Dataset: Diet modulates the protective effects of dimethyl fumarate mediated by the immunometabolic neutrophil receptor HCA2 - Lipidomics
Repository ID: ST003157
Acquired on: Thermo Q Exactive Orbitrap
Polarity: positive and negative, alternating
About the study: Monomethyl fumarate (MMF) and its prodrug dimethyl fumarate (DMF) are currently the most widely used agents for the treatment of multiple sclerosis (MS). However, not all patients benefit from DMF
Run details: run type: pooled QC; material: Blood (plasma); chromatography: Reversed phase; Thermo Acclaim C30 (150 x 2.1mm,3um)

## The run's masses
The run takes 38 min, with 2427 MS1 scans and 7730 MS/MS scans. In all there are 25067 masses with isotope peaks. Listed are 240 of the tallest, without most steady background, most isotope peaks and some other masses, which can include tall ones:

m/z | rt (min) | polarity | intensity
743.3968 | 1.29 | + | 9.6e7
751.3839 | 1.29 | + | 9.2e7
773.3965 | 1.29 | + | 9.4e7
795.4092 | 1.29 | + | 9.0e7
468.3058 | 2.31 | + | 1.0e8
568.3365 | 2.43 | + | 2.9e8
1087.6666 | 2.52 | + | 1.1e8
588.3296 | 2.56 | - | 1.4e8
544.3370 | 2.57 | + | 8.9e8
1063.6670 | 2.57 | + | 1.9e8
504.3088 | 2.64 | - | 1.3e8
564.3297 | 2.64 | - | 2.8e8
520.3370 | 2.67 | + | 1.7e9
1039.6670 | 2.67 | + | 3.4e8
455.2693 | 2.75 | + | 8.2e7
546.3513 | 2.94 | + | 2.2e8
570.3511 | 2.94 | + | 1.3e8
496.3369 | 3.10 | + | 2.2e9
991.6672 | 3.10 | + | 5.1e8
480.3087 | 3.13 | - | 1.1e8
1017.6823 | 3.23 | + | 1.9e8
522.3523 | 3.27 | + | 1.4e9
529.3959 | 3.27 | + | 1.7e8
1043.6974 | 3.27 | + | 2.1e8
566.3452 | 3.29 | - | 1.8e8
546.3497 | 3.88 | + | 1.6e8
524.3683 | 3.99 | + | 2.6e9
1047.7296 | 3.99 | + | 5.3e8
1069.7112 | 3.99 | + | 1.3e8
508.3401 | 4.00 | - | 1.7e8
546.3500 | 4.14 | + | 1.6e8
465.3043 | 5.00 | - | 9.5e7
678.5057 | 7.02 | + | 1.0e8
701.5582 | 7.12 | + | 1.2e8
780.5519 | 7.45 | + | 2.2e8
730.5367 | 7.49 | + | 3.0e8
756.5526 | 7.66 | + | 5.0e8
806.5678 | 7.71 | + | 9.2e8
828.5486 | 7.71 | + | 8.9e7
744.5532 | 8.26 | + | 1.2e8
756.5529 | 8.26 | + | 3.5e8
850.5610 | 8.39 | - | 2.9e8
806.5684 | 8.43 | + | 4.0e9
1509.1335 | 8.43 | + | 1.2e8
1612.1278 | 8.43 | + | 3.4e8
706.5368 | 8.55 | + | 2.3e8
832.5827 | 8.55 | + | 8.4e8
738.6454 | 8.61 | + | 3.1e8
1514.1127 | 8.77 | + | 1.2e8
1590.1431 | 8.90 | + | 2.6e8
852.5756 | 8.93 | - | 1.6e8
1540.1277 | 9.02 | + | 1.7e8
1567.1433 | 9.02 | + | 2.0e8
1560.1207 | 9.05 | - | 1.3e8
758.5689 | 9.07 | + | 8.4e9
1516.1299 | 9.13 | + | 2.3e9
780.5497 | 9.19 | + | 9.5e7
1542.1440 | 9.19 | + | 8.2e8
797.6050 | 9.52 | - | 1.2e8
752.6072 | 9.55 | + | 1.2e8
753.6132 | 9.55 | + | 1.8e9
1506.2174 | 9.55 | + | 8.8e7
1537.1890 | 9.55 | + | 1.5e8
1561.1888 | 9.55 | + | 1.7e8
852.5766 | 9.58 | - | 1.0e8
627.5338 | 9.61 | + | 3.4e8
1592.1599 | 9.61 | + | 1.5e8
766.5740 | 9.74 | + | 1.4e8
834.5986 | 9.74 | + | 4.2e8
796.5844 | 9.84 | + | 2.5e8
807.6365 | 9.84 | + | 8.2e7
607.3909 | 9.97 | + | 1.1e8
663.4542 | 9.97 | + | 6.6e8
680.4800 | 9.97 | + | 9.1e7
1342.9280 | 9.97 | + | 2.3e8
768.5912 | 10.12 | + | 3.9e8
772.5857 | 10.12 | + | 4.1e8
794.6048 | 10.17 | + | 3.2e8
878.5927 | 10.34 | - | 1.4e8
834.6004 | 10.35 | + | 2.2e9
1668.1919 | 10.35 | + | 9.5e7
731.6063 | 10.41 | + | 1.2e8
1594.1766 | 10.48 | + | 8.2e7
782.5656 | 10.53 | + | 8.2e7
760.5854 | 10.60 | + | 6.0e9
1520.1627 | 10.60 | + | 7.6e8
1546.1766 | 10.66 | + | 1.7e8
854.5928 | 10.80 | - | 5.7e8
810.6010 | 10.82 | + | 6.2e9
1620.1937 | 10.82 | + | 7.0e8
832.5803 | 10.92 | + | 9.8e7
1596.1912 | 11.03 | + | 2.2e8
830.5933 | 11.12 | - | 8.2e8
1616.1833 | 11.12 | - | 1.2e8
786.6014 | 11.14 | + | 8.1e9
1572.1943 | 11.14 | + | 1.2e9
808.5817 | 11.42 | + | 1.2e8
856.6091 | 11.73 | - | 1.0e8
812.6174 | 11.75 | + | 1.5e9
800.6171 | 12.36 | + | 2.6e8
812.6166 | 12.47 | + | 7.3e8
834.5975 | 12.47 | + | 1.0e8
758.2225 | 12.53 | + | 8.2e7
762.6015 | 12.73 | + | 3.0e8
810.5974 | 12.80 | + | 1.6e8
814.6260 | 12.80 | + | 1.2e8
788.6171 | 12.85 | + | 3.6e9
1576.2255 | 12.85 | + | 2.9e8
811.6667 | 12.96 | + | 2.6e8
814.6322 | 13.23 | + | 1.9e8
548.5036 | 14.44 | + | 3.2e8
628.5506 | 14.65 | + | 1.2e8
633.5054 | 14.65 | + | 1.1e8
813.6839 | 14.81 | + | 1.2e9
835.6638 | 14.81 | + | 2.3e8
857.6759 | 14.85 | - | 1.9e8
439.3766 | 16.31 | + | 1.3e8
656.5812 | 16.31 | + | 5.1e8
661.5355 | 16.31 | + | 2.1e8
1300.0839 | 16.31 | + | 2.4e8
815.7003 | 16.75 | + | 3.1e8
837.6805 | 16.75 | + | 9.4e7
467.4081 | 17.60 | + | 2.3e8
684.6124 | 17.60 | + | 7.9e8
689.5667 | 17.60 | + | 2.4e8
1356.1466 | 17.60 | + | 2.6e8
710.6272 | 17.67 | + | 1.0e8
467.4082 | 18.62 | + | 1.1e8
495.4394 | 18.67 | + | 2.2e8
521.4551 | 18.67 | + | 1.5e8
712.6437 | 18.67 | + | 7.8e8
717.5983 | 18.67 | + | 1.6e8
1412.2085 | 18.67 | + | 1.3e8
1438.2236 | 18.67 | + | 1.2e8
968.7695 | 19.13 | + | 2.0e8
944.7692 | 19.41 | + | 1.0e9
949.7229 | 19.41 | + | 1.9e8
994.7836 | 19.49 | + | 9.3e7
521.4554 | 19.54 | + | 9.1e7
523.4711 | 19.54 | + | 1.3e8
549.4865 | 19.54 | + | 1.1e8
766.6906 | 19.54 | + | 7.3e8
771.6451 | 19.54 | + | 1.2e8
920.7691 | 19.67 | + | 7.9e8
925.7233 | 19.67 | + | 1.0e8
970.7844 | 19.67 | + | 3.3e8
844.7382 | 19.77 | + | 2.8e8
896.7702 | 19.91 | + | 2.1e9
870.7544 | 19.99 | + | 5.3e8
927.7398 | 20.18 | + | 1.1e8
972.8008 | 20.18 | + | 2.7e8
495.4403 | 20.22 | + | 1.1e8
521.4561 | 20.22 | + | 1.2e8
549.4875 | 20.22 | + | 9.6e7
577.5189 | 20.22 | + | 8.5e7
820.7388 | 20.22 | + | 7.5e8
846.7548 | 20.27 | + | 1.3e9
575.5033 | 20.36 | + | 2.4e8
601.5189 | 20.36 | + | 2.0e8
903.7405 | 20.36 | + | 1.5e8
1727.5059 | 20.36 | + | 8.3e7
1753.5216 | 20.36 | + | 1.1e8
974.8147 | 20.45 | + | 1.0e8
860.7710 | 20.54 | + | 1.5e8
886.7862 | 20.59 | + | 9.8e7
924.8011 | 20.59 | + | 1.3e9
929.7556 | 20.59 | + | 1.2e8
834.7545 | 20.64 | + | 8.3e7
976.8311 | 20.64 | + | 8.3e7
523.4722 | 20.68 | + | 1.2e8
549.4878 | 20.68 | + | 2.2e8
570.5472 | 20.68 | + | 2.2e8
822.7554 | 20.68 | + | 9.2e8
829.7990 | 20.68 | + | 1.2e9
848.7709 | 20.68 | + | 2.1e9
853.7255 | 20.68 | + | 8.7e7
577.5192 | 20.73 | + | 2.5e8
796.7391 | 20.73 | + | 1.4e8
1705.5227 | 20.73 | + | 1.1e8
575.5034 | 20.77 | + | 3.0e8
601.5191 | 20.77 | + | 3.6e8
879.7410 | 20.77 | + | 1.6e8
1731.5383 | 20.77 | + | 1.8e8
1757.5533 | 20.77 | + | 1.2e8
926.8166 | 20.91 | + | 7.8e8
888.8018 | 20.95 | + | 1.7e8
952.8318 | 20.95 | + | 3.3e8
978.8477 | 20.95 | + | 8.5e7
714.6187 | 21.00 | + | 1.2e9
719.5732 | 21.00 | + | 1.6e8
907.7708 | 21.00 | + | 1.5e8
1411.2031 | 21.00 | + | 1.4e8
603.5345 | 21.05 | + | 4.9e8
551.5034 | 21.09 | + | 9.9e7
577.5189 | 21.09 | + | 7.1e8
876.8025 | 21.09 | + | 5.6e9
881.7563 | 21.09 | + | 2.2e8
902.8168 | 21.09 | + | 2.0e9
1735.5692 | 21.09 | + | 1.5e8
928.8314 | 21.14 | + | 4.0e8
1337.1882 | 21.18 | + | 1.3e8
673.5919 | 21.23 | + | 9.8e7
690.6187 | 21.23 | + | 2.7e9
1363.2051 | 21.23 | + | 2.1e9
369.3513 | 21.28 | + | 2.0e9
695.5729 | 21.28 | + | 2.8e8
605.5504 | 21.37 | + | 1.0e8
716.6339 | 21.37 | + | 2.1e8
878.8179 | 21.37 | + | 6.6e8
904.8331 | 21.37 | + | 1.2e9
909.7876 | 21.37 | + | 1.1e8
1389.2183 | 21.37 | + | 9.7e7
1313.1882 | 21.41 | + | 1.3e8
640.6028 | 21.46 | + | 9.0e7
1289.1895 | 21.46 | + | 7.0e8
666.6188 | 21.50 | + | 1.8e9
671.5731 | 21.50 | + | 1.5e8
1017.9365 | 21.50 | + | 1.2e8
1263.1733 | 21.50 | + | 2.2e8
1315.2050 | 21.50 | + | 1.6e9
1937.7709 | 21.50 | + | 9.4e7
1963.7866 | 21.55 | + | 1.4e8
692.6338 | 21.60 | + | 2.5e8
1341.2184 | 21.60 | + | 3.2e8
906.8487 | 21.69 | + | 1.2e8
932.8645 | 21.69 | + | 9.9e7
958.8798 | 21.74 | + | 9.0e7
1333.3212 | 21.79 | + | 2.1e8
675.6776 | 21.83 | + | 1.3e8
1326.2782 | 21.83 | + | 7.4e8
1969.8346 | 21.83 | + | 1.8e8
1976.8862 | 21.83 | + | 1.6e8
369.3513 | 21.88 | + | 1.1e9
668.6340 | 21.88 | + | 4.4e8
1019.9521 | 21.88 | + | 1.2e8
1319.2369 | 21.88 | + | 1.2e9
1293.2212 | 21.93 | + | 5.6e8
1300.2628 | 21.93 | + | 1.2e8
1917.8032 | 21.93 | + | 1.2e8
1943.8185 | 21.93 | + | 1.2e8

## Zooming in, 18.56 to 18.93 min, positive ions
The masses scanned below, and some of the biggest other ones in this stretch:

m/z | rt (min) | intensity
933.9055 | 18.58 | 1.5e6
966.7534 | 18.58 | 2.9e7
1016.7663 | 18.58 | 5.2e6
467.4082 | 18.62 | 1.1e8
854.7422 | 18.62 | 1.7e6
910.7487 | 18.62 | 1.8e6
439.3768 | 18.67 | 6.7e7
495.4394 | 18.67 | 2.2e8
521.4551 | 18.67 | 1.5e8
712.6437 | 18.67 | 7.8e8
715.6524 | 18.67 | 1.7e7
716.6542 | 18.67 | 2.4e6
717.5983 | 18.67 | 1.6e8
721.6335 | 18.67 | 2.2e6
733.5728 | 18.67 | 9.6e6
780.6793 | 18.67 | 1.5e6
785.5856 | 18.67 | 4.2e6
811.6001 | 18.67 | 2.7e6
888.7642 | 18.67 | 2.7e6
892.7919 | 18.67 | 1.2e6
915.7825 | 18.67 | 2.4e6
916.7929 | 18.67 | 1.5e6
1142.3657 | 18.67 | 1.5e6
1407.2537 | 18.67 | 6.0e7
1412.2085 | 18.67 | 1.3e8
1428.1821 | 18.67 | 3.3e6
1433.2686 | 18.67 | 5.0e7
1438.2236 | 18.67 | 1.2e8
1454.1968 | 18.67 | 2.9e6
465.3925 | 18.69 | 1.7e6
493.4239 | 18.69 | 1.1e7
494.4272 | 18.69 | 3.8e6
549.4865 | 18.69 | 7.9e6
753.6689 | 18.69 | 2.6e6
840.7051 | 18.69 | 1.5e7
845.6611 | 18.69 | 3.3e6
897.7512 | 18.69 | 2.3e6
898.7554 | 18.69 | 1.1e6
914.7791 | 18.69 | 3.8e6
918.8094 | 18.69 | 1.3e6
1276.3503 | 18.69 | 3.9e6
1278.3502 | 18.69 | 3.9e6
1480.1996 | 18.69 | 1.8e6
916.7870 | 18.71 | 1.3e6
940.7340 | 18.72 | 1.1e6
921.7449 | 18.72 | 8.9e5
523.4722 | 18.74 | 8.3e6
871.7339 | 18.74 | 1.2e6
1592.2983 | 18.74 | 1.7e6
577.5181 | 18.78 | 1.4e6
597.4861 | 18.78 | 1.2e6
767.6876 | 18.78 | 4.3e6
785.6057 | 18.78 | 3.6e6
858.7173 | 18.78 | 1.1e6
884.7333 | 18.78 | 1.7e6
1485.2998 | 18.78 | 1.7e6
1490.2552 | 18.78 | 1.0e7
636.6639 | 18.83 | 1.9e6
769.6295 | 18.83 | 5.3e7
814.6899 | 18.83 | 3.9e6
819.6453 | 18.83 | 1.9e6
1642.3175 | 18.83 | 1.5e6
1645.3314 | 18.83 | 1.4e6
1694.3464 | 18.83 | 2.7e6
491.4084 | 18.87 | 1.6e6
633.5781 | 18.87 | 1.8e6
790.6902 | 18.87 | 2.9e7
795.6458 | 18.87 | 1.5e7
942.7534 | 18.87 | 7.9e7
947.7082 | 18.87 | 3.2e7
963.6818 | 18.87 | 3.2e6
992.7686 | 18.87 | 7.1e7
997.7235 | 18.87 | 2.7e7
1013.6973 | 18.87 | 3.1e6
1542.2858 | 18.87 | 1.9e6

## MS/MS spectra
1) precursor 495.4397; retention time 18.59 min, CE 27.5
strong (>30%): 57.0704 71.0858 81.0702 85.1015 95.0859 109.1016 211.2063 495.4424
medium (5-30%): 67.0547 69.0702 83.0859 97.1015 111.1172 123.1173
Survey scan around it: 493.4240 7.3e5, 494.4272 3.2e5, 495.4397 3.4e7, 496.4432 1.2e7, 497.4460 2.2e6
Best ion formula, uncertain: C31H59O4+.
Fragment ions: 495.4424: precursor | 211.2063: C14H27O+ | 123.1173: C9H15+ | 111.1172: C8H15+ | 109.1016: C8H13+ | 97.1015: C7H13+ | 95.0859: C7H11+ | 85.1015: C6H13+ | 83.0859: C6H11+ | 81.0702: C6H9+ | 71.0858: C5H11+ | 69.0702: C5H9+ | 67.0547: C5H7+ | 57.0704: C4H9+

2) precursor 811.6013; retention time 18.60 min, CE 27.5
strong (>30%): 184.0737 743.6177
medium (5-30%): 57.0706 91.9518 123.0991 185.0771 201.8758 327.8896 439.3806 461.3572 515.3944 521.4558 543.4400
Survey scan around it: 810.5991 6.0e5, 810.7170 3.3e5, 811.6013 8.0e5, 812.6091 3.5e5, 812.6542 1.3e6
The ion is C46H85NO8P+. What was isolated is the M+1 isotope of that ion.

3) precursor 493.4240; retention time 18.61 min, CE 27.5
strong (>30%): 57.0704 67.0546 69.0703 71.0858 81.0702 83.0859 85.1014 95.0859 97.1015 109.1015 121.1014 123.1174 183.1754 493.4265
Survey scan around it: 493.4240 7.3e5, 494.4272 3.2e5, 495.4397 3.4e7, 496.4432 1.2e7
Best ion formula, uncertain: C31H57O4+.
Fragment ions: 493.4265: precursor | 183.1754: C12H23O+ | 123.1174: C9H15+ | 121.1014: C9H13+ | 109.1015: C8H13+ | 97.1015: C7H13+ | 95.0859: C7H11+ | 85.1014: C6H13+ | 83.0859: C6H11+ | 81.0702: C6H9+ | 71.0858: C5H11+ | 69.0703: C5H9+ | 67.0546: C5H7+ | 57.0704: C4H9+

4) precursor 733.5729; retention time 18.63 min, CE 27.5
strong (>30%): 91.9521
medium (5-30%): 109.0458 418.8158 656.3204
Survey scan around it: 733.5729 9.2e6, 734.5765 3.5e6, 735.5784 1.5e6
The ion is C43H82KO6+. Another ion of the same compound would help confirm this. Some main peaks are unassigned, so the spectrum may be mixed.

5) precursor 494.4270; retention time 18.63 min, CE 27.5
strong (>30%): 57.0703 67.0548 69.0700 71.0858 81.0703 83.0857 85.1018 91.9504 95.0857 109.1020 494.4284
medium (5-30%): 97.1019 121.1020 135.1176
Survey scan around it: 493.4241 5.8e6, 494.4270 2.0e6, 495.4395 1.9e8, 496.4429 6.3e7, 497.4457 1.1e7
Best ion formula, uncertain: C31H57O4+.

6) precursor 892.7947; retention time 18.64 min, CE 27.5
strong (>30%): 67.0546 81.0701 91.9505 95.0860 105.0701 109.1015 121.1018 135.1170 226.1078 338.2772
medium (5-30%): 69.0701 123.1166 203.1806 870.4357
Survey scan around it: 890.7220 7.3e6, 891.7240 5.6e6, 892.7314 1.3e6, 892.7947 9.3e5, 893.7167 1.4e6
Best ion formula, uncertain: C55H106NO7+. The call may need more than this one scan. Estimated probability 0.62. The spectrum may be mixed.
Fragment ions: 226.1078: C11H16NO4+ | 203.1806: C15H23+ | 135.1170: C10H15+ | 123.1166: C9H15+ | 121.1018: C9H13+ | 109.1015: C8H13+ | 105.0701: C8H9+ | 95.0860: C7H11+ | 81.0701: C6H9+ | 69.0701: C5H9+ | 67.0546: C5H7+

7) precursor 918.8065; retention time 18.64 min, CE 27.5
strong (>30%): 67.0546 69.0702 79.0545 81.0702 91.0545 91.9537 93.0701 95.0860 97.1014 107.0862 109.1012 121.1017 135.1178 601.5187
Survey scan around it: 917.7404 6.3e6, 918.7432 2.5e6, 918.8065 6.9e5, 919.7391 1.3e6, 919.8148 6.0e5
C57H108NO7+; most likely C57H104O7 as [M+NH4]+. No structure assigned. This scan alone may not settle the call. Estimated probability 0.74. The spectrum may be mixed.
Fragment ions: 601.5187: C39H69O4+ | 135.1178: C10H15+ | 121.1017: C9H13+ | 109.1012: C8H13+ | 107.0862: C8H11+ | 97.1014: C7H13+ | 95.0860: C7H11+ | 93.0701: C7H9+ | 91.0545: C7H7+ | 81.0702: C6H9+ | 79.0545: C6H7+ | 69.0702: C5H9+ | 67.0546: C5H7+

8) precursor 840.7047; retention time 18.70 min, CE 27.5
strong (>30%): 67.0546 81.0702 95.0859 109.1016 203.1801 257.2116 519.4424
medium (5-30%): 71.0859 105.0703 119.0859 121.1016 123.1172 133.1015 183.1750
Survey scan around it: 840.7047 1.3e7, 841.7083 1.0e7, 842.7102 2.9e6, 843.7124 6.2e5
Level 3: TG 50:6 | C53H90O6 | [M+NH4]+.
Fragment ions: 519.4424: C33H59O4+ | 257.2116: C15H29O3+ | 203.1801: C15H23+ | 183.1750: C12H23O+ | 133.1015: C10H13+ | 123.1172: C9H15+ | 121.1016: C9H13+ | 119.0859: C9H11+ | 109.1016: C8H13+ | 105.0703: C8H9+ | 95.0859: C7H11+ | 81.0702: C6H9+ | 71.0859: C5H11+ | 67.0546: C5H7+

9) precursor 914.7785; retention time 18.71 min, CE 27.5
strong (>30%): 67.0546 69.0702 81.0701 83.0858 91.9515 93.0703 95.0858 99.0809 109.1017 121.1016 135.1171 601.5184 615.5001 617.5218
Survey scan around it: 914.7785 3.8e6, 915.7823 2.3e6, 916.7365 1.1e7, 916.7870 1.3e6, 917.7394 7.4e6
The ion is C57H104NO7+. This scan alone may not settle the call. Estimated probability 0.94.
Fragment ions: 615.5001: C39H67O5+ | 601.5184: C39H69O4+ | 135.1171: C10H15+ | 121.1016: C9H13+ | 109.1017: C8H13+ | 99.0809: C6H11O+ | 95.0858: C7H11+ | 93.0703: C7H9+ | 83.0858: C6H11+ | 81.0701: C6H9+ | 69.0702: C5H9+ | 67.0546: C5H7+

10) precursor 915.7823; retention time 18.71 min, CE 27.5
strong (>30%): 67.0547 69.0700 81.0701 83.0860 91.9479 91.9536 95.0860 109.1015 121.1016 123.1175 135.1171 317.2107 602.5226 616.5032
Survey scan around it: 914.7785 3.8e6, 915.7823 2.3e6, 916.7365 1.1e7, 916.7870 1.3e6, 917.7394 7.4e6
Best ion formula, uncertain: C57H104NO7+.

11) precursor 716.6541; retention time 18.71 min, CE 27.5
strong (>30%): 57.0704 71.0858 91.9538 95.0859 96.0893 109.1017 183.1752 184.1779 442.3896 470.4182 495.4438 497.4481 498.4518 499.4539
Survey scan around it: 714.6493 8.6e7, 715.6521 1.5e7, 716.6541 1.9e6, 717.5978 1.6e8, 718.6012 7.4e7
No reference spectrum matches. Formula candidates: C46H86NO4+ 0.72. Top candidate: [M+NH4]+ of C46H82O4. Under C46H86NO4+: assigned ions: 499.4539 C34H59O2+, 498.4518 C30H60NO4+, 495.4438 C31H59O4+, 470.4182 C28H56NO4+, 442.3896 C26H52NO4+, 183.1752 C12H23O+, 109.1017 C8H13+, 95.0859 C7H11+, 71.0858 C5H11+, 57.0704 C4H9+.

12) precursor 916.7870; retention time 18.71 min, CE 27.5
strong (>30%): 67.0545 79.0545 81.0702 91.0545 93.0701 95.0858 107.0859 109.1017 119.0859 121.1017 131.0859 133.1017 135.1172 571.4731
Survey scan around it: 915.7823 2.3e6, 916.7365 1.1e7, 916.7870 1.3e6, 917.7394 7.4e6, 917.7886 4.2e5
C57H106NO7+; most likely C57H102O7 as [M+NH4]+. No structure assigned. Estimated probability 0.71. The spectrum may be mixed.
Fragment ions: 571.4731: C37H63O4+ | 135.1172: C10H15+ | 133.1017: C10H13+ | 131.0859: C10H11+ | 121.1017: C9H13+ | 119.0859: C9H11+ | 109.1017: C8H13+ | 107.0859: C8H11+ | 95.0858: C7H11+ | 93.0701: C7H9+ | 91.0545: C7H7+ | 81.0702: C6H9+ | 79.0545: C6H7+ | 67.0545: C5H7+

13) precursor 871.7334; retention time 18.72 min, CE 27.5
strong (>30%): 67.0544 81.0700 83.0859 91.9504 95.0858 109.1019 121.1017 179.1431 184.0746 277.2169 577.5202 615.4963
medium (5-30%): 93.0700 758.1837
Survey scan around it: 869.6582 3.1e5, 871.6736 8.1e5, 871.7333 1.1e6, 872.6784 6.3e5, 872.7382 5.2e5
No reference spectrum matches. Formula: undetermined. Low-mass fragments fit 121.1017 C9H13+, 109.1019 C8H13+, 95.0858 C7H11+, 93.0700 C7H9+, 83.0859 C6H11+, 81.0700 C6H9+, 67.0544 C5H7+.

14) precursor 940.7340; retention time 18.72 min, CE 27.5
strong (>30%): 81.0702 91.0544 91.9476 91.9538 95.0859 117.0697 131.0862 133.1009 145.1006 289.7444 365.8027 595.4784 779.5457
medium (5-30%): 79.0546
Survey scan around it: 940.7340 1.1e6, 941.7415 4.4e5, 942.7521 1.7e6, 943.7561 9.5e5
Best ion formula, uncertain: C61H98NO6+. This scan alone may not settle the call. Estimated probability 0.79.
Fragment ions: 145.1006: C11H13+ | 133.1009: C10H13+ | 131.0862: C10H11+ | 117.0697: C9H9+ | 95.0859: C7H11+ | 91.0544: C7H7+ | 81.0702: C6H9+ | 79.0546: C6H7+

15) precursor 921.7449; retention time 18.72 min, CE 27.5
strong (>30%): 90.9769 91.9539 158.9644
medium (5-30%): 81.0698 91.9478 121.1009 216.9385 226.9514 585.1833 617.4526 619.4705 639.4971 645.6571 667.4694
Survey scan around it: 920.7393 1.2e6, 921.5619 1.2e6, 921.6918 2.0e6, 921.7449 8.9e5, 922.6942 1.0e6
Best ion formula, uncertain: C57H100NaO7+. What was isolated is the M+2 isotope of that ion. The spectrum may be mixed.

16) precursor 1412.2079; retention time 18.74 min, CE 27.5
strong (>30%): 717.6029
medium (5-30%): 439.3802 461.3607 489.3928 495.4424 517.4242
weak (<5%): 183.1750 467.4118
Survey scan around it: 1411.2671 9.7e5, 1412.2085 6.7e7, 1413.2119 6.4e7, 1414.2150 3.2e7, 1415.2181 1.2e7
Appears at about the same time as scan 4, and the two masses fit one molecule, C43H82O6, as [M+K]+ there and [2M+Na]+ here. The ion is then C86H164NaO12+.

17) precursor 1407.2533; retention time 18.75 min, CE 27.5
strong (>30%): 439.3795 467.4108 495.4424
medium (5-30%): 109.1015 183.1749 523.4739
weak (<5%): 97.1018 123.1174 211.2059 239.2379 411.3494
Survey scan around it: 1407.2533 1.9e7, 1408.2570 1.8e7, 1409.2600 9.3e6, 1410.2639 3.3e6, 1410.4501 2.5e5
Best ion formula, uncertain: C86H168NO12+.
Fragment ions: 495.4424: C31H59O4+ | 467.4108: C29H55O4+ | 439.3795: C27H51O4+ | 411.3494: C25H47O4+ | 239.2379: C16H31O+ | 183.1749: C12H23O+ | 109.1015: C8H13+

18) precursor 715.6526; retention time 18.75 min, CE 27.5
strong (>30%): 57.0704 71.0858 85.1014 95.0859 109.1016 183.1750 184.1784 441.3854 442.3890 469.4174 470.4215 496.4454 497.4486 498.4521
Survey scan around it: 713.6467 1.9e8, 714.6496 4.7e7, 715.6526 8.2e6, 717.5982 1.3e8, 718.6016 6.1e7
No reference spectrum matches. Formula candidates: C42H87N2O6+ 0.10. Low-mass fragments fit 109.1016 C8H13+, 95.0859 C7H11+, 85.1014 C6H13+, 71.0858 C5H11+, 57.0704 C4H9+.

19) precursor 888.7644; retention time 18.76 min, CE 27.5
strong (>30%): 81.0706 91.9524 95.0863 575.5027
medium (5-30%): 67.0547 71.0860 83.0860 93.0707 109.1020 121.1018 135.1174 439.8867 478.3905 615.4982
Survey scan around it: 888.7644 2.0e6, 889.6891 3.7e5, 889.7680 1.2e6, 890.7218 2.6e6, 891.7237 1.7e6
The ion is C55H102NO7+. This scan alone may not settle the call. Estimated probability 0.91.
Fragment ions: 615.4982: C39H67O5+ | 575.5027: C37H67O4+ | 478.3905: C29H52NO4+ | 135.1174: C10H15+ | 121.1018: C9H13+ | 109.1020: C8H13+ | 95.0863: C7H11+ | 93.0707: C7H9+ | 83.0860: C6H11+ | 81.0706: C6H9+ | 71.0860: C5H11+ | 67.0547: C5H7+

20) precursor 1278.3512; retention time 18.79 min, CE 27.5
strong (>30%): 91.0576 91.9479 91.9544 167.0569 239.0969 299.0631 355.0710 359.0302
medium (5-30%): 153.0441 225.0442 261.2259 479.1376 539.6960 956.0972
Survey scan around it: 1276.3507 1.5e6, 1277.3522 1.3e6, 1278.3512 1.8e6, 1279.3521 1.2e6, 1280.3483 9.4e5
Likely siloxane background ion. Estimated probability 0.95.

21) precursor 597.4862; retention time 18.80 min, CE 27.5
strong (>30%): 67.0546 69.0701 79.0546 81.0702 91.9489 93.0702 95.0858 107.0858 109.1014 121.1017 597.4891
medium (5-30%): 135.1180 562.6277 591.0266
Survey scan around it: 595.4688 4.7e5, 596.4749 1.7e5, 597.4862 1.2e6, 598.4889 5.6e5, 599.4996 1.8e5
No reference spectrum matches. Formula: undetermined. Low-mass fragments fit 135.1180 C10H15+, 121.1017 C9H13+, 109.1014 C8H13+, 107.0858 C8H11+, 95.0858 C7H11+, 93.0702 C7H9+, 81.0702 C6H9+, 79.0546 C6H7+, 69.0701 C5H9+, 67.0546 C5H7+.

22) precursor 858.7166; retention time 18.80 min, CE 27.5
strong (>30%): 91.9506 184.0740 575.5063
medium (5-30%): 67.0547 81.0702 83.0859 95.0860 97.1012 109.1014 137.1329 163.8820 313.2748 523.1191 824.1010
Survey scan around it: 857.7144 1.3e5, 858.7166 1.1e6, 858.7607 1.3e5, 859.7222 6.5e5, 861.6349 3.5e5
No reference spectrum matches. Formula: undetermined. Low-mass fragments fit 137.1329 C10H17+, 109.1014 C8H13+, 97.1012 C7H13+, 95.0860 C7H11+, 83.0859 C6H11+, 81.0702 C6H9+, 67.0547 C5H7+.

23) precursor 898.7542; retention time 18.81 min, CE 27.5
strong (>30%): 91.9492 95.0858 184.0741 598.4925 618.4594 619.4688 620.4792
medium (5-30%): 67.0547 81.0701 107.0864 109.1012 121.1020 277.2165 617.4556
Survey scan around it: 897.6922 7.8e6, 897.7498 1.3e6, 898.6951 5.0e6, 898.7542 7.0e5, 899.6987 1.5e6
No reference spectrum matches. Formula: undetermined. Low-mass fragments fit 121.1020 C9H13+, 109.1012 C8H13+, 107.0864 C8H11+, 95.0858 C7H11+, 81.0701 C6H9+, 67.0547 C5H7+. The spectrum may be mixed.

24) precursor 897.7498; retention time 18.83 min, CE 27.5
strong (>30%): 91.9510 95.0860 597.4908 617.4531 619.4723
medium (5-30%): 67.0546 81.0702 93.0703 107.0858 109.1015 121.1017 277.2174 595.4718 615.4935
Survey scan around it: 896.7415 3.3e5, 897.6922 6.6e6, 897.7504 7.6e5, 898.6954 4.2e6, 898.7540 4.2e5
The ion is C55H102NaO7+. Estimated probability 0.92. The spectrum may be mixed.
Fragment ions: 615.4935: C37H68NaO5+ | 597.4908: C37H66NaO4+ | 595.4718: C37H64NaO4+ | 277.2174: C18H29O2+ | 121.1017: C9H13+ | 109.1015: C8H13+ | 107.0858: C8H11+ | 95.0860: C7H11+ | 93.0703: C7H9+ | 81.0702: C6H9+ | 67.0546: C5H7+

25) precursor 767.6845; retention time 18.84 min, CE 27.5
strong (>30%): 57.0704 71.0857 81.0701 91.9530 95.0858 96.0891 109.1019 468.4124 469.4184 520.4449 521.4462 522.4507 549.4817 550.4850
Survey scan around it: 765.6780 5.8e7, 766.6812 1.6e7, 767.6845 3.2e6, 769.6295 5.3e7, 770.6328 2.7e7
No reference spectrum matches. Formula: undetermined. Low-mass fragments fit 109.1019 C8H13+, 95.0858 C7H11+, 81.0701 C6H9+, 71.0857 C5H11+, 57.0704 C4H9+.

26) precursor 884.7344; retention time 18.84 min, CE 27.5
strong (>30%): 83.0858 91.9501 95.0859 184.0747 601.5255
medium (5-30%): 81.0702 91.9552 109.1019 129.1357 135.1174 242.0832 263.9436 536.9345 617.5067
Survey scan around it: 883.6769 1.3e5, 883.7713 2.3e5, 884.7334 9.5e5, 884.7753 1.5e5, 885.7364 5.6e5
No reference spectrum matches. Formula: undetermined. Low-mass fragments fit 135.1174 C10H15+, 109.1019 C8H13+, 95.0859 C7H11+, 83.0858 C6H11+, 81.0702 C6H9+.

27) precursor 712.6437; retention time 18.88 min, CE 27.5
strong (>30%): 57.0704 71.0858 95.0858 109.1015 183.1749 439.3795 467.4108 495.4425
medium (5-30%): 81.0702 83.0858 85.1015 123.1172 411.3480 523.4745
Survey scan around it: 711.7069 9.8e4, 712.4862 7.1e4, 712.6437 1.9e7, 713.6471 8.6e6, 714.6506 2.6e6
This mass peaks at the same time as that of scan 4, and the two masses fit one molecule, C43H82O6, as [M+K]+ there and [M+NH4]+ here. triacylglycerol; TG 40:0; C43H82O6; [M+NH4]+.
Fragment ions: 523.4745: C33H63O4+ | 495.4425: C31H59O4+ | 467.4108: C29H55O4+ | 439.3795: C27H51O4+ | 411.3480: C25H47O4+ | 183.1749: C12H23O+ | 123.1172: C9H15+ | 109.1015: C8H13+ | 95.0858: C7H11+ | 85.1015: C6H13+ | 83.0858: C6H11+ | 81.0702: C6H9+ | 71.0858: C5H11+ | 57.0704: C4H9+

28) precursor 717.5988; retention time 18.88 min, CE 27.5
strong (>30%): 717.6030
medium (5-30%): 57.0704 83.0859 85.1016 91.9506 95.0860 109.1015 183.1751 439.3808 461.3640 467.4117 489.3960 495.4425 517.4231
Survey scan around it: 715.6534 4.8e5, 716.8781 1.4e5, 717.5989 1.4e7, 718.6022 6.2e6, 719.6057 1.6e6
Elutes with scan 27, and the two masses fit one molecule, C43H82O6, as [M+NH4]+ there and [M+Na]+ here. The ion is then C43H82NaO6+.
Fragment ions: 717.6030: precursor | 517.4231: C31H58NaO4+ | 489.3960: C29H54NaO4+ | 461.3640: C27H50NaO4+ | 183.1751: C12H23O+ | 109.1015: C8H13+ | 95.0860: C7H11+ | 85.1016: C6H13+ | 83.0859: C6H11+ | 57.0704: C4H9+

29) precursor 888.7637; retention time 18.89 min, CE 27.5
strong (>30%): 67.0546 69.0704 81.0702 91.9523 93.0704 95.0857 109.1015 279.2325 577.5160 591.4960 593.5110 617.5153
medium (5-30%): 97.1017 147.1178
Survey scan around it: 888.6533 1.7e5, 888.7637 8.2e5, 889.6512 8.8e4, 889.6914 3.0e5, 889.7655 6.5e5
The ion is C55H102NO7+. This scan alone may not settle the call. Estimated probability 0.91.
Fragment ions: 617.5153: C39H69O5+ | 591.4960: C37H67O5+ | 279.2325: C18H31O2+ | 147.1178: C11H15+ | 109.1015: C8H13+ | 97.1017: C7H13+ | 95.0857: C7H11+ | 93.0704: C7H9+ | 81.0702: C6H9+ | 69.0704: C5H9+ | 67.0546: C5H7+

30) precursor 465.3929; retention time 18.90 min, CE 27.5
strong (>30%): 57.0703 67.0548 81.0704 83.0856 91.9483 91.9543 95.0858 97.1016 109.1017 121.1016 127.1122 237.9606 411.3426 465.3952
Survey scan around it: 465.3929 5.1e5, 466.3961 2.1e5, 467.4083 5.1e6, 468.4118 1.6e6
C29H53O4+; most likely C29H54O5 as [M+H-H2O]+. No structure assigned. Estimated probability 0.89. Class: Glycerolipids. This scan alone may not settle the call.
Fragment ions: 465.3952: precursor | 127.1122: C8H15O+ | 121.1016: C9H13+ | 109.1017: C8H13+ | 97.1016: C7H13+ | 95.0858: C7H11+ | 83.0856: C6H11+ | 81.0704: C6H9+ | 67.0548: C5H7+ | 57.0703: C4H9+

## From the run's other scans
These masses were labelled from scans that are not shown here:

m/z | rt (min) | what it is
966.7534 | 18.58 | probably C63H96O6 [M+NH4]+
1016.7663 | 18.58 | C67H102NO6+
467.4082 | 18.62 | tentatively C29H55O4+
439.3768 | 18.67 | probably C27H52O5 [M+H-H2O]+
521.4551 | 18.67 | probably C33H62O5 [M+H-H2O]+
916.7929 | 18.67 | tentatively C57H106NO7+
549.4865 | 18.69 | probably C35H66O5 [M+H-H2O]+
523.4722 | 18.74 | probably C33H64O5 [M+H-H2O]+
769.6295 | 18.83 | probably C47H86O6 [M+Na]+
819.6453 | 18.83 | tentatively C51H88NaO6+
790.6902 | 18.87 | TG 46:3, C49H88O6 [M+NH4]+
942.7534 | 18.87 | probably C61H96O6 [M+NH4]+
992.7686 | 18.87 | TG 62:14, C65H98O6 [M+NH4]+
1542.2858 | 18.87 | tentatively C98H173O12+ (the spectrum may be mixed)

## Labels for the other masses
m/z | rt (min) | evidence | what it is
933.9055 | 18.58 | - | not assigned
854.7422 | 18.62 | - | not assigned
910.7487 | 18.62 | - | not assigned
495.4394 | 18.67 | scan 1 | tentatively C31H59O4+
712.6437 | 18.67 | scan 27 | TG 40:0, C43H82O6 [M+NH4]+
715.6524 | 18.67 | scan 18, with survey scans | probably an isotope peak of 712.6437
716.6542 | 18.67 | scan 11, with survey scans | probably an isotope peak of 712.6437
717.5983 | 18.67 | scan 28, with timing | probably [M+Na]+ of the molecule that gives 712.6437 (TG 40:0)
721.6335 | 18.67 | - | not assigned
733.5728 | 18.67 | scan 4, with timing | probably [M+K]+ of the molecule that gives 712.6437 (TG 40:0)
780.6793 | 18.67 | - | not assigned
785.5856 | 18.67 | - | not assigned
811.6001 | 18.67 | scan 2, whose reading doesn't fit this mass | not assigned
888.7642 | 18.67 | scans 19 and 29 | probably C55H102NO7+
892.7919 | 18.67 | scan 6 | tentatively C55H106NO7+ (the spectrum may be mixed)
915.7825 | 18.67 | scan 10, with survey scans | probably an isotope peak of 914.7791
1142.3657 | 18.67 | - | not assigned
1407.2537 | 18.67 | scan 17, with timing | probably [2M+NH4]+ of the molecule that gives 712.6437 (TG 40:0)
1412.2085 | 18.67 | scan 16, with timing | probably [2M+Na]+ of the molecule that gives 712.6437 (TG 40:0)
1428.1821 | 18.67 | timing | probably [2M+K]+ of the molecule that gives 712.6437 (TG 40:0)
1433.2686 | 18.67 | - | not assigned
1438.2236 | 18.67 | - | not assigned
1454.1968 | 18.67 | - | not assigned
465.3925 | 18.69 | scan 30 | probably C29H54O5 [M+H-H2O]+
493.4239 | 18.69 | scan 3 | tentatively C31H57O4+
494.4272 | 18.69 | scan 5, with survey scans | probably an isotope peak of 493.4239
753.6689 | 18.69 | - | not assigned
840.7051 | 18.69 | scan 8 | TG 50:6, C53H90O6 [M+NH4]+
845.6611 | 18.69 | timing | probably [M+Na]+ of the molecule that gives 840.7051 (TG 50:6)
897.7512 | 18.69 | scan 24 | C55H102NaO7+ (the spectrum may be mixed)
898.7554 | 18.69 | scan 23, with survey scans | probably an isotope peak of 897.7512
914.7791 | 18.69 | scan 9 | probably C57H104NO7+
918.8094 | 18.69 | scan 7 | probably C57H104O7 [M+NH4]+ (the spectrum may be mixed)
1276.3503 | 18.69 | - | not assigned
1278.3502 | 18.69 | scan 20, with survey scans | probably an isotope peak of 1276.3503
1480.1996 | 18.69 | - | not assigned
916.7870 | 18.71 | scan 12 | probably C57H102O7 [M+NH4]+ (the spectrum may be mixed)
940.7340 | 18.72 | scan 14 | tentatively C61H98NO6+
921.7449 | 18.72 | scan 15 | perhaps an isotope peak of C57H100NaO7+
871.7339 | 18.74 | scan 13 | not assigned
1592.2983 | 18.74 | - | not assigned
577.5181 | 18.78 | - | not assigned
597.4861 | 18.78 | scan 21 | not assigned
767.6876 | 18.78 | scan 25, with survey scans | probably an isotope peak of 764.6747
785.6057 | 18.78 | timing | probably [M+K]+ of the molecule that gives 769.6295 (C47H86O6)
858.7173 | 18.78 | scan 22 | not assigned
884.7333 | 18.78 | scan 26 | not assigned
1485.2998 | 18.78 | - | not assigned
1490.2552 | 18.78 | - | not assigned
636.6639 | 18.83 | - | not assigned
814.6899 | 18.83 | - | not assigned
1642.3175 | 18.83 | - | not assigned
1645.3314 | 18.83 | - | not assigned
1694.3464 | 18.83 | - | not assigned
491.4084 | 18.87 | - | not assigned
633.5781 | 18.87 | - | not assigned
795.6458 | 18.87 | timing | probably [M+Na]+ of the molecule that gives 790.6902 (TG 46:3)
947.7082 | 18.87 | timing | probably [M+Na]+ of the molecule that gives 942.7534 (C61H96O6)
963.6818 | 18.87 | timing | probably [M+K]+ of the molecule that gives 942.7534 (C61H96O6)
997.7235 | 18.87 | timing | probably [M+Na]+ of the molecule that gives 992.7686 (TG 62:14)
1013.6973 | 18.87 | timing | probably [M+K]+ of the molecule that gives 992.7686 (TG 62:14)

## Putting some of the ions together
- At 18.67 min, 6 masses probably come from one molecule, TG 40:0 (C43H82O6): 712.6437 [M+NH4]+, 717.5983 [M+Na]+, 733.5728 [M+K]+, 1412.2085 [2M+Na]+, 1407.2537 [2M+NH4]+ and 1428.1821 [2M+K]+.
- At 18.69 min, 2 masses probably come from one molecule, TG 50:6 (C53H90O6): 840.7051 [M+NH4]+ and 845.6611 [M+Na]+.
- At 18.83 min, 2 masses probably come from one molecule, C47H86O6: 769.6295 [M+Na]+ and 785.6057 [M+K]+.
- At 18.87 min, 3 masses probably come from one molecule, TG 62:14 (C65H98O6): 992.7686 [M+NH4]+, 997.7235 [M+Na]+ and 1013.6973 [M+K]+.
- At 18.87 min, 2 masses probably come from one molecule, TG 46:3 (C49H88O6): 790.6902 [M+NH4]+ and 795.6458 [M+Na]+.
- At 18.87 min, 3 masses probably come from one molecule, C61H96O6: 942.7534 [M+NH4]+, 947.7082 [M+Na]+ and 963.6818 [M+K]+.